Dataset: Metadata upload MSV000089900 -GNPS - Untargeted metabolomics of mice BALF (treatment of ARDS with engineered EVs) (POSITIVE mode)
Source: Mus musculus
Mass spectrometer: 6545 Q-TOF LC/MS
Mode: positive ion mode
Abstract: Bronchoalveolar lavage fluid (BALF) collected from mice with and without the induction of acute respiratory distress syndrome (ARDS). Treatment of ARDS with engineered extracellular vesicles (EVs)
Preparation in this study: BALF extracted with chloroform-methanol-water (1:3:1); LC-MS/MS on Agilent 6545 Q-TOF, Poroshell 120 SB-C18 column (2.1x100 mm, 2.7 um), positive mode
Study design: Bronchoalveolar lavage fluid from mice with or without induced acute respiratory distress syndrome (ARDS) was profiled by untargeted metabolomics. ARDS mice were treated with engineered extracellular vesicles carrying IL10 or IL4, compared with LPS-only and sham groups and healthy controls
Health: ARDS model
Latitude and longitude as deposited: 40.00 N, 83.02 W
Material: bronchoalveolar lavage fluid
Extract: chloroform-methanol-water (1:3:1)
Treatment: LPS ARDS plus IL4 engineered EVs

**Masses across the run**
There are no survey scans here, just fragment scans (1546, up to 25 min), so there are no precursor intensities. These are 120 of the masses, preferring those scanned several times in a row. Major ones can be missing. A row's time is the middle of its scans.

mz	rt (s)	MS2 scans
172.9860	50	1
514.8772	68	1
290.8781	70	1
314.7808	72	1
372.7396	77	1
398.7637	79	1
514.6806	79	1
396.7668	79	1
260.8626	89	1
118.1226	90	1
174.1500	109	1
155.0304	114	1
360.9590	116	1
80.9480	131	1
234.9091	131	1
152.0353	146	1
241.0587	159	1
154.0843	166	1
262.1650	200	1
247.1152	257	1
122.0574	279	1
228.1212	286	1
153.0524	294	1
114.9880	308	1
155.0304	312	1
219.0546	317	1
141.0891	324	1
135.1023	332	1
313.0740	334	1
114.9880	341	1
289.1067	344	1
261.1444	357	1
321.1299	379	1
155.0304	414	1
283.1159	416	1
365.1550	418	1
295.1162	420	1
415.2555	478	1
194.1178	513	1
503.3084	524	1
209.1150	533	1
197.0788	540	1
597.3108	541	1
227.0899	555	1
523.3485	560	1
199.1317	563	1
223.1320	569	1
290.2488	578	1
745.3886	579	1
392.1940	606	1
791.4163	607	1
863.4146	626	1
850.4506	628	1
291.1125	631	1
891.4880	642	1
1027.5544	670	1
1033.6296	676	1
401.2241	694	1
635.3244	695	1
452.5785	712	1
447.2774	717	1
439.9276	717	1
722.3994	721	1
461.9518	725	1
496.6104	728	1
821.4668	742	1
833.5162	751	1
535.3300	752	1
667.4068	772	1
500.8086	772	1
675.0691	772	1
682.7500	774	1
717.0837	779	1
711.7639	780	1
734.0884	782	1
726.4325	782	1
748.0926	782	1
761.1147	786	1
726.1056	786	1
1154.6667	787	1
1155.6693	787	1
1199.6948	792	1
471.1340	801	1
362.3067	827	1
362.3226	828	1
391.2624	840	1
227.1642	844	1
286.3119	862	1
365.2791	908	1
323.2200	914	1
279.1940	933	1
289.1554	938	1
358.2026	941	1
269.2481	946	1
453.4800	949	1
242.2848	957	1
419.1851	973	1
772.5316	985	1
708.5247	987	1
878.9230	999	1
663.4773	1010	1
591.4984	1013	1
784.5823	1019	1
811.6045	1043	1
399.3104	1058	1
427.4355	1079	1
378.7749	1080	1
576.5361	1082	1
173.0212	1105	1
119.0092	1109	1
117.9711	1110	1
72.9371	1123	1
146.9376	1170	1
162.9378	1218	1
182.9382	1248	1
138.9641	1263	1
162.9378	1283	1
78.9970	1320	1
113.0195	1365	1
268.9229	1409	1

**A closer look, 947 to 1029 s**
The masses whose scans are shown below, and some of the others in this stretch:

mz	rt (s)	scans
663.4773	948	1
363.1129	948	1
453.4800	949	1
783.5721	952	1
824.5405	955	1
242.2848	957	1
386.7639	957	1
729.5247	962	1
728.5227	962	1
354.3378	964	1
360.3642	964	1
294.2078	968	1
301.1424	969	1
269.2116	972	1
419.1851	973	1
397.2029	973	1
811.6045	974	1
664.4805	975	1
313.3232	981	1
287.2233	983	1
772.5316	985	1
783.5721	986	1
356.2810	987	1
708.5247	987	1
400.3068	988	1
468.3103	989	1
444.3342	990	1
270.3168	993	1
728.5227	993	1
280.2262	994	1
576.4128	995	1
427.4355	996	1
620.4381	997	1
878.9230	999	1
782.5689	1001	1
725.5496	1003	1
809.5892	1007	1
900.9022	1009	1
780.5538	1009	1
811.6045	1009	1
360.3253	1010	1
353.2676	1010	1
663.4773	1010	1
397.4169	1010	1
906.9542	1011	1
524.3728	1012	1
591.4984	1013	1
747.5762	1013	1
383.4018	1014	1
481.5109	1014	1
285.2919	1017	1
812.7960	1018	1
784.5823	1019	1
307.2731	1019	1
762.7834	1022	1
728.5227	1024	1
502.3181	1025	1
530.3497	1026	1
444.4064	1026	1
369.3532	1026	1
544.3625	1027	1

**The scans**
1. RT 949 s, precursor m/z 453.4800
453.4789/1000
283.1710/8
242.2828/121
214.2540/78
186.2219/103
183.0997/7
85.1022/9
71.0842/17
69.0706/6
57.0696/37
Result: The ion is C29H61N2O+. Confidence 1.00. Likely class: Organic carbonic acids and derivatives.
Assigned peaks:
57.0696: C4H9+
69.0706: C5H9+
85.1022: C6H13+
186.2219: C12H28N+
214.2540: C14H32N+
453.4789: C29H61N2O+ precursor

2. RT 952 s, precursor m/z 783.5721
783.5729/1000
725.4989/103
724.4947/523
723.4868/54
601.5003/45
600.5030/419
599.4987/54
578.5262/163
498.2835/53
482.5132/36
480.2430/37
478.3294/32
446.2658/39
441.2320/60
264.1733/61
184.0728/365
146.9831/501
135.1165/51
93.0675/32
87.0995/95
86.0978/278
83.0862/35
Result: Mass differences fit C3H9N to 724.4947. No formula scored well. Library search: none.

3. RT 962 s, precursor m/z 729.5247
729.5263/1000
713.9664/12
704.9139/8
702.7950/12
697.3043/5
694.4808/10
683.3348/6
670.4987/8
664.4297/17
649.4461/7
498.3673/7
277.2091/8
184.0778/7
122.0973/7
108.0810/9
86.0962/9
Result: Tentative composition C38H76NNaO8P+. The selected precursor is its M+1 isotope peak.

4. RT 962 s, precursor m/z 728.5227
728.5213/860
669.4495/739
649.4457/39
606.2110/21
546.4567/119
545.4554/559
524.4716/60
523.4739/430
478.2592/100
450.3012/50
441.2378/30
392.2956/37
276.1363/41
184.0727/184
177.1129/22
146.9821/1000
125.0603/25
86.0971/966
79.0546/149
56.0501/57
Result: C38H76NNaO8P+; most likely C38H76NO8P as [M+Na]+. No structure assigned. Confidence 0.73. Likely class: Glycerophospholipids.
Assigned peaks:
56.0501: C3H6N+
79.0546: C6H7+
86.0971: C5H12N+
146.9821: C2H5NaO4P+
450.3012: C22H45NO6P+
669.4495: C35H67NaO8P+
728.5213: C38H76NNaO8P+ precursor

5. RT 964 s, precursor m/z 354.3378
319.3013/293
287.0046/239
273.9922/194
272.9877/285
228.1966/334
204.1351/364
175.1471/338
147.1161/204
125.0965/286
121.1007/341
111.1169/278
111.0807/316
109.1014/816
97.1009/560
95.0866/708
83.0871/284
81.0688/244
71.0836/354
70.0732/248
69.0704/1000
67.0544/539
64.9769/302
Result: Tentative composition C22H44NO2+. Confidence 0.75.
Assigned peaks:
67.0544: C5H7+
69.0704: C5H9+
95.0866: C7H11+
97.1009: C7H13+
109.1014: C8H13+
111.0807: C7H11O+
111.1169: C8H15+
121.1007: C9H13+
125.0965: C8H13O+
228.1966: C13H26NO2+
319.3013: C22H39O+

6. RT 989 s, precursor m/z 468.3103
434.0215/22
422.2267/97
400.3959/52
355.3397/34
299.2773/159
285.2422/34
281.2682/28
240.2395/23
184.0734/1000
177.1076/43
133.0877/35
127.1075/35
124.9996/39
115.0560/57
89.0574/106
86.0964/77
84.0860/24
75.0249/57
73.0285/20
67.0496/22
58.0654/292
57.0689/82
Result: The ion is C22H47NO7P+. Confidence 0.96. Likely class: Glycerophospholipids.
Assigned peaks:
58.0654: C3H8N+
86.0964: C5H12N+
184.0734: C5H15NO4P+

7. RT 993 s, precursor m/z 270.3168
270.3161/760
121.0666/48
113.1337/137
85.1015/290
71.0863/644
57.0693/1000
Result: The ion is C18H40N+. Confidence 1.00. Likely class: Organonitrogen compounds. Possibly formed in the source.
Assigned peaks:
57.0693: C4H9+
71.0863: C5H11+
85.1015: C6H13+
113.1337: C8H17+
270.3161: C18H40N+ precursor

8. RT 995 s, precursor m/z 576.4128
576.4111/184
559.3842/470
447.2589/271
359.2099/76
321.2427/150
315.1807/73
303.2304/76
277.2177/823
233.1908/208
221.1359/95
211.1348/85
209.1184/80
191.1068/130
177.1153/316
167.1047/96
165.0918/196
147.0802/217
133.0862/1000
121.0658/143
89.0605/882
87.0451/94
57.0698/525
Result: The ion is C30H58NO9+. Confidence 1.00.
Assigned peaks:
57.0698: C4H9+
87.0451: C4H7O2+
89.0605: C4H9O2+
121.0658: C8H9O+
133.0862: C6H13O3+
147.0802: C10H11O+
165.0918: C10H13O2+
177.1153: C11H15NO+•
191.1068: C12H15O2+
209.1184: C12H17O3+
211.1348: C12H19O3+
233.1908: C16H25O+
277.2177: C18H29O2+
315.1807: C16H27O6+
447.2589: C22H39O9+
559.3842: C30H55O9+
576.4111: C30H58NO9+ precursor

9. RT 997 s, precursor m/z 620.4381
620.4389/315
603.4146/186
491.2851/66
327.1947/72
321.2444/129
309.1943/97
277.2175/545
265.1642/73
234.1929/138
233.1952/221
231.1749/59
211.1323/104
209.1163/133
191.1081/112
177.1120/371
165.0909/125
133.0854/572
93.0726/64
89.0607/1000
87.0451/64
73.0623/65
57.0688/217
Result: Tentatively CCCCCCCCc1ccc(OCCOCCOCCOCCOCCOCCOCCOCCOCCO)cc1 or a related isomer (C32H58O10, [M+NH4]+). Confidence 0.51.
Assigned peaks:
87.0451: C4H7O2+
89.0607: C4H9O2+
133.0854: C6H13O3+
165.0909: C10H13O2+
177.1120: C8H17O4+
191.1081: C12H15O2+
211.1323: C12H19O3+
231.1749: C16H23O+
265.1642: C12H25O6+
277.2175: C18H29O2+
321.2444: C20H33O3+
327.1947: C21H27O3+
491.2851: C24H43O10+
603.4146: C32H59O10+
620.4389: C32H62NO10+ precursor

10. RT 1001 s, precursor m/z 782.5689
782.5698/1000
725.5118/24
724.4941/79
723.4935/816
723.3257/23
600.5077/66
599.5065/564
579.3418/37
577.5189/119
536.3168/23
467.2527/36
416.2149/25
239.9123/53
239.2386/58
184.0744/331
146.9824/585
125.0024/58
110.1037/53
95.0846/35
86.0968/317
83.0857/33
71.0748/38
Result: [M+Na]+ of PC 34:1, C42H82NO8P. Confidence 0.92.
Assigned peaks:
83.0857: C6H11+
86.0968: C5H12N+
146.9824: C2H5NaO4P+
239.2386: C16H31O+
467.2527: C23H41NaO6P+
723.4935: C39H73NaO8P+
782.5698: C42H82NNaO8P+ precursor

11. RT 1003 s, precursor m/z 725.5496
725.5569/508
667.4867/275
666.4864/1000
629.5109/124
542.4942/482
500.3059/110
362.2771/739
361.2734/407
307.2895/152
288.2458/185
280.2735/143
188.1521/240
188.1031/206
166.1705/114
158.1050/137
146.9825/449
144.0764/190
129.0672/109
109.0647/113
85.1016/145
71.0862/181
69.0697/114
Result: No formula scored well. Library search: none.

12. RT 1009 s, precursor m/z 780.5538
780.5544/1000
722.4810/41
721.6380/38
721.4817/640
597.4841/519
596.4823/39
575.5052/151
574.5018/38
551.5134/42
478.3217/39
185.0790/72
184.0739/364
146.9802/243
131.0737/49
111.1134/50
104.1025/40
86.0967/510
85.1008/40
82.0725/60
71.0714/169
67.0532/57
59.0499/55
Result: C42H80NNaO8P+; most likely C42H80NO8P as [M+Na]+. No structure assigned. Confidence 0.91. Likely class: Glycerophospholipids.
Assigned peaks:
59.0499: C3H7O+
85.1008: C6H13+
86.0967: C5H12N+
574.5018: C40H64NO+
721.4817: C39H71NaO8P+
780.5544: C42H80NNaO8P+ precursor

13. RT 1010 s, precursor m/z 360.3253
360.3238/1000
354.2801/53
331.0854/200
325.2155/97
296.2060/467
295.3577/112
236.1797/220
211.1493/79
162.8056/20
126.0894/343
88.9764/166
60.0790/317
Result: Tentative composition C22H43NNaO+. This ion alone may not settle the call.

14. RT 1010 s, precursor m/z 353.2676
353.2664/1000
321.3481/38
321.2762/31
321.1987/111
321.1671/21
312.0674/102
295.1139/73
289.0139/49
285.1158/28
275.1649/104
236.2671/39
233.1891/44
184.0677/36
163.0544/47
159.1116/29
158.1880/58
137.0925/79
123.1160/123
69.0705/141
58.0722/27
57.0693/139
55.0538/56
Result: Tentative composition C19H38NaO4+. This ion alone may not settle the call.

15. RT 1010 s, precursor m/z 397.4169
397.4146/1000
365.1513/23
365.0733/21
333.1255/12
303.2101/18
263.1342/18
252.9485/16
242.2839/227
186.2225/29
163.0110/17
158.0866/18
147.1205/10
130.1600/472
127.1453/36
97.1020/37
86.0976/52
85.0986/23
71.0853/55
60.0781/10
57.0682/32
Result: C25H53N2O+; most likely C25H52N2O as [M+H]+. No structure assigned. Confidence 0.96. Likely class: Organic carbonic acids and derivatives.
Structure candidates for C25H52N2O [M+H]+, most likely first:
CCCCCCCCCCCCCCCCNC(=O)NCCCCCCCC (in silico): 0.21
1,1,3-tris(2-ethylhexyl)urea, CCCCC(CC)CNC(=O)N(CC(CC)CCCC)CC(CC)CCCC: 0.04
something else: 0.75
Assigned peaks:
71.0853: C5H11+
86.0976: C5H12N+
97.1020: C7H13+
130.1600: C8H20N+
186.2225: C12H28N+
242.2839: C16H36N+
397.4146: C25H53N2O+ precursor

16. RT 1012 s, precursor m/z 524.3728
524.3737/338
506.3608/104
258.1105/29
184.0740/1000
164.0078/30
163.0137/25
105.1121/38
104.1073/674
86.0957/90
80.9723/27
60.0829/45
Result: [M+H]+ of LPC 18:0, C26H54NO7P (rule-based lipid annotation).
Assigned peaks:
86.0957: C5H12N+
104.1073: C5H14NO+
184.0740: C5H15NO4P+
506.3608: C26H53NO6P+
524.3737: C26H55NO7P+ precursor

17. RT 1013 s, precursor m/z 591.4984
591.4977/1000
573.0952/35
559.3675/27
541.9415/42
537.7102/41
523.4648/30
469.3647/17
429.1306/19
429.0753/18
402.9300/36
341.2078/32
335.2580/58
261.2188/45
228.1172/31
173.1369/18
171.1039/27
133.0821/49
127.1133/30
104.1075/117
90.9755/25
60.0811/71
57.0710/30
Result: No formula scored well. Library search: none.

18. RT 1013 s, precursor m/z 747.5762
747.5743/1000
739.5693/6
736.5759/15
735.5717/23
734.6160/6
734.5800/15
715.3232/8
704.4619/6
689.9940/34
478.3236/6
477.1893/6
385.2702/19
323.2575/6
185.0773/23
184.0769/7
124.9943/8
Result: Tentative composition C41H81NO8P+. The selected precursor is its M+1 isotope peak.

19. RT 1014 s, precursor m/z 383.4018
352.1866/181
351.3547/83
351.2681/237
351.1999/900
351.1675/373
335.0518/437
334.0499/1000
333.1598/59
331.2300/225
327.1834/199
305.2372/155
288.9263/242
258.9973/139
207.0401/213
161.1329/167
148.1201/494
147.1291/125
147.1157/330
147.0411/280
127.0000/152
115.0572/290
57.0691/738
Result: No formula scored well. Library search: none.

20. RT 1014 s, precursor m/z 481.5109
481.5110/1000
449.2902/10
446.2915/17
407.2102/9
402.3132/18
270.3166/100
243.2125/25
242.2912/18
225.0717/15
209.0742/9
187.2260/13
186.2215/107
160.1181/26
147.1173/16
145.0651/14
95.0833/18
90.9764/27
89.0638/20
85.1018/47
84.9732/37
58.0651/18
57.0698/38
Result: Tentative composition C31H65N2O+. This scan alone may not settle the call. Confidence 0.56.
Structure candidates for C31H64N2O [M+H]+, most likely first:
1-dodecyl-3-octadecylurea, CCCCCCCCCCCCCCCCCCNC(=O)NCCCCCCCCCCCC: 0.27
something else: 0.73
Assigned peaks:
57.0698: C4H9+
58.0651: C3H8N+
85.1018: C6H13+
147.1173: C11H15+
186.2215: C12H28N+
270.3166: C18H40N+
481.5110: C31H65N2O+ precursor

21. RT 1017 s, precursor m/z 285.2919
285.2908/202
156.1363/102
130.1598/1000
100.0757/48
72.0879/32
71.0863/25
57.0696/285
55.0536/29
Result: Likely 1,1,3,3-Tetrabutylurea, CCCCN(CCCC)C(O)=[N+](CCCC)CCCC (C17H36N2O, [M+H]+). Confidence 0.72.
Structure candidates for C17H37N2O [M+H]+, most likely first:
1,1,3,3-Tetrabutylurea, CCCCN(CCCC)C(O)=[N+](CCCC)CCCC: 0.72
something else: 0.28
Assigned peaks:
57.0696: C4H9+
100.0757: C5H10NO+
130.1598: C8H20N+
285.2908: C17H37N2O+ precursor

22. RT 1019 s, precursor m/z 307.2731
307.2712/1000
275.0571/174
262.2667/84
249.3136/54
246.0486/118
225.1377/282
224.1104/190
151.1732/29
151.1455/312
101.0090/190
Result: Comes out with scan 21, and the two masses fit one molecule, C17H36N2O, as [M+H]+ there and [M+Na]+ here. So this ion is probably C17H36N2NaO+.

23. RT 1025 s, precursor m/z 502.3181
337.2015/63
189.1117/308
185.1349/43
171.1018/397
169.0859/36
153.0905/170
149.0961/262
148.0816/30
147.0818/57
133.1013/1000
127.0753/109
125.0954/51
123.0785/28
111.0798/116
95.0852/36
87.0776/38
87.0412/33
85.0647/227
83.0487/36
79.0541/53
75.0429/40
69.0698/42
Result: Likely CCCc1ccc(C2OC(C(O)CO)C3OC(c4ccc(CCC)cc4)OC(CCC)C3O2)cc1 (C29H40O6, [M+NH4]+). Confidence 0.78. Likely class: Benzene and substituted derivatives.
Structure candidates for C29H40O6 [M+NH4]+, most likely first:
CCCc1ccc(C2OC(C(O)CO)C3OC(c4ccc(CCC)cc4)OC(CCC)C3O2)cc1: 0.78
something else: 0.22
Assigned peaks:
69.0698: C5H9+
79.0541: C6H7+
85.0647: C5H9O+
111.0798: C7H11O+
127.0753: C7H11O2+
133.1013: C10H13+
147.0818: C10H11O+
149.0961: C10H13O+
153.0905: C9H13O2+
171.1018: C9H15O3+
189.1117: C9H17O4+
337.2015: C19H29O5+

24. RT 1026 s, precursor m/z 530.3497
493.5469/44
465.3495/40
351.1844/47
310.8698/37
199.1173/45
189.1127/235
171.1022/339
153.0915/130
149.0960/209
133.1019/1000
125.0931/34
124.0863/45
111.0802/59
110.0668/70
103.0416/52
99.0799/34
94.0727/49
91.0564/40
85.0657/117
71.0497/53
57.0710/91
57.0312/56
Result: C31H48NO6+; most likely C31H44O6 as [M+NH4]+. No structure assigned. Confidence 0.85. Likely class: Benzene and substituted derivatives.
Assigned peaks:
57.0710: C4H9+
71.0497: C4H7O+
85.0657: C5H9O+
111.0802: C7H11O+
133.1019: C10H13+
149.0960: C10H13O+
153.0915: C9H13O2+
171.1022: C9H15O3+
189.1127: C9H17O4+

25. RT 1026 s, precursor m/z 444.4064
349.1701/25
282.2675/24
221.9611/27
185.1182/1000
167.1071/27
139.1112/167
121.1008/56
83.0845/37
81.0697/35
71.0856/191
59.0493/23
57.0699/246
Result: C26H54NO4+; most likely C26H50O4 as [M+NH4]+. No structure assigned. Confidence 0.93. Likely class: Fatty Acyls.
Structure candidates for C26H50O4 [M+NH4]+, most likely first:
bis (2ethylhexyl) sebacate, CCCCC(CC)COC(=O)CCCCCCCCC(=O)OCC(CC)CCCC: 0.10
bis(2,2,4-trimethylpentyl) decanedioate, CC(C)CC(C)(C)COC(=O)CCCCCCCCC(=O)OCC(C)(C)CC(C)C: 0.03
something else: 0.87
Assigned peaks:
57.0699: C4H9+
71.0856: C5H11+
121.1008: C9H13+
139.1112: C9H15O+
185.1182: C10H17O3+

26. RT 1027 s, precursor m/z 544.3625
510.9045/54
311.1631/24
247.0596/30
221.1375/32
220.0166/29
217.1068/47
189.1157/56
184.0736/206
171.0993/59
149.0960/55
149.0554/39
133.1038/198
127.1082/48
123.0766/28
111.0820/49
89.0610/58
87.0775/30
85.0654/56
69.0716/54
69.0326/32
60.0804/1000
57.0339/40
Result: No formula scored well. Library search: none.

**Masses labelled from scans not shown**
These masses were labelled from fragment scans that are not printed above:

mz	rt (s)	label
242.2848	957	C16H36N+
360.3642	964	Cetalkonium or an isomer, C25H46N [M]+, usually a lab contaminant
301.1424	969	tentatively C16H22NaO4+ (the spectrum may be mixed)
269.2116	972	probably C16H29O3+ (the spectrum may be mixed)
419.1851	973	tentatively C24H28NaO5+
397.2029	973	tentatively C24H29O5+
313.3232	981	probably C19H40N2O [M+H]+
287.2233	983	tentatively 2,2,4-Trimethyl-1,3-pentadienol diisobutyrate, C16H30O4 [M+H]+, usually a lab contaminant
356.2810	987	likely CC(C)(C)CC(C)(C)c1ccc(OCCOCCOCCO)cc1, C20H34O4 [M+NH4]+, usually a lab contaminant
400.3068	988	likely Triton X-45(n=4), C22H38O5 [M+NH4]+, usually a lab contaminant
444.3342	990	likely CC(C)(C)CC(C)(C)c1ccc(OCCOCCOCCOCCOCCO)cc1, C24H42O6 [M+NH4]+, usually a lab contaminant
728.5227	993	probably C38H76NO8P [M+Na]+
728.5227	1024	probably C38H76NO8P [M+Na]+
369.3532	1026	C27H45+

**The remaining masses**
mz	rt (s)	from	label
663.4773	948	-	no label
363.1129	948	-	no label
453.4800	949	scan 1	C29H61N2O+
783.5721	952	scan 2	no label
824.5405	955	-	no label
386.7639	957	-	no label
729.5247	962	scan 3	perhaps an isotope peak of C38H76NNaO8P+
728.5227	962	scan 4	probably C38H76NO8P [M+Na]+
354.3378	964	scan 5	tentatively C22H44NO2+
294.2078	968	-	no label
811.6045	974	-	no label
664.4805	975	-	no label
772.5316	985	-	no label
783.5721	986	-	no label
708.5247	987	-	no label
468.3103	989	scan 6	C22H47NO7P+
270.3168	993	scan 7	C18H40N+
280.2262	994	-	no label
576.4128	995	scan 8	C30H58NO9+
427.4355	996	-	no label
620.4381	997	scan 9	tentatively CCCCCCCCc1ccc(OCCOCCOCCOCCOCCOCCOCCOCCOCCO)cc1 or an isomer, C32H58O10 [M+NH4]+, usually a lab contaminant
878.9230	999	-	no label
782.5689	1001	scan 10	PC 34:1, C42H82NO8P [M+Na]+
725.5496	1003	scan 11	no label
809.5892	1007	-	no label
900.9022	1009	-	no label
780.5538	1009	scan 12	probably C42H80NO8P [M+Na]+
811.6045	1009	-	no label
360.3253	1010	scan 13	tentatively C22H43NNaO+
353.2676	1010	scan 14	tentatively C19H38NaO4+
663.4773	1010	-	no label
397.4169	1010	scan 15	probably C25H52N2O [M+H]+
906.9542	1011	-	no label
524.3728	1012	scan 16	LPC 18:0, C26H54NO7P [M+H]+
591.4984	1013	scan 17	no label
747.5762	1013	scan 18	perhaps an isotope peak of C41H81NO8P+
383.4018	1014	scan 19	no label
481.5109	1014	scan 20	tentatively C31H65N2O+
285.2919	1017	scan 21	likely 1,1,3,3-Tetrabutylurea, C17H36N2O [M+H]+, usually a lab contaminant
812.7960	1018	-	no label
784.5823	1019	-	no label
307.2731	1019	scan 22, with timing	probably [M+Na]+ of the molecule that gives 285.2919 (likely 1,1,3,3-Tetrabutylurea), usually a lab contaminant
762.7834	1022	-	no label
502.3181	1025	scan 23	likely CCCc1ccc(C2OC(C(O)CO)C3OC(c4ccc(CCC)cc4)OC(CCC)C3O2)cc1, C29H40O6 [M+NH4]+
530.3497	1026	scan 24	probably C31H44O6 [M+NH4]+
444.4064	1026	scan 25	probably C26H50O4 [M+NH4]+
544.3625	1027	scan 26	no label

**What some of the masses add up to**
- At 1017 s, 2 masses probably come from one molecule, likely 1,1,3,3-Tetrabutylurea (C17H36N2O), usually a lab contaminant: 285.2919 [M+H]+ and 307.2731 [M+Na]+.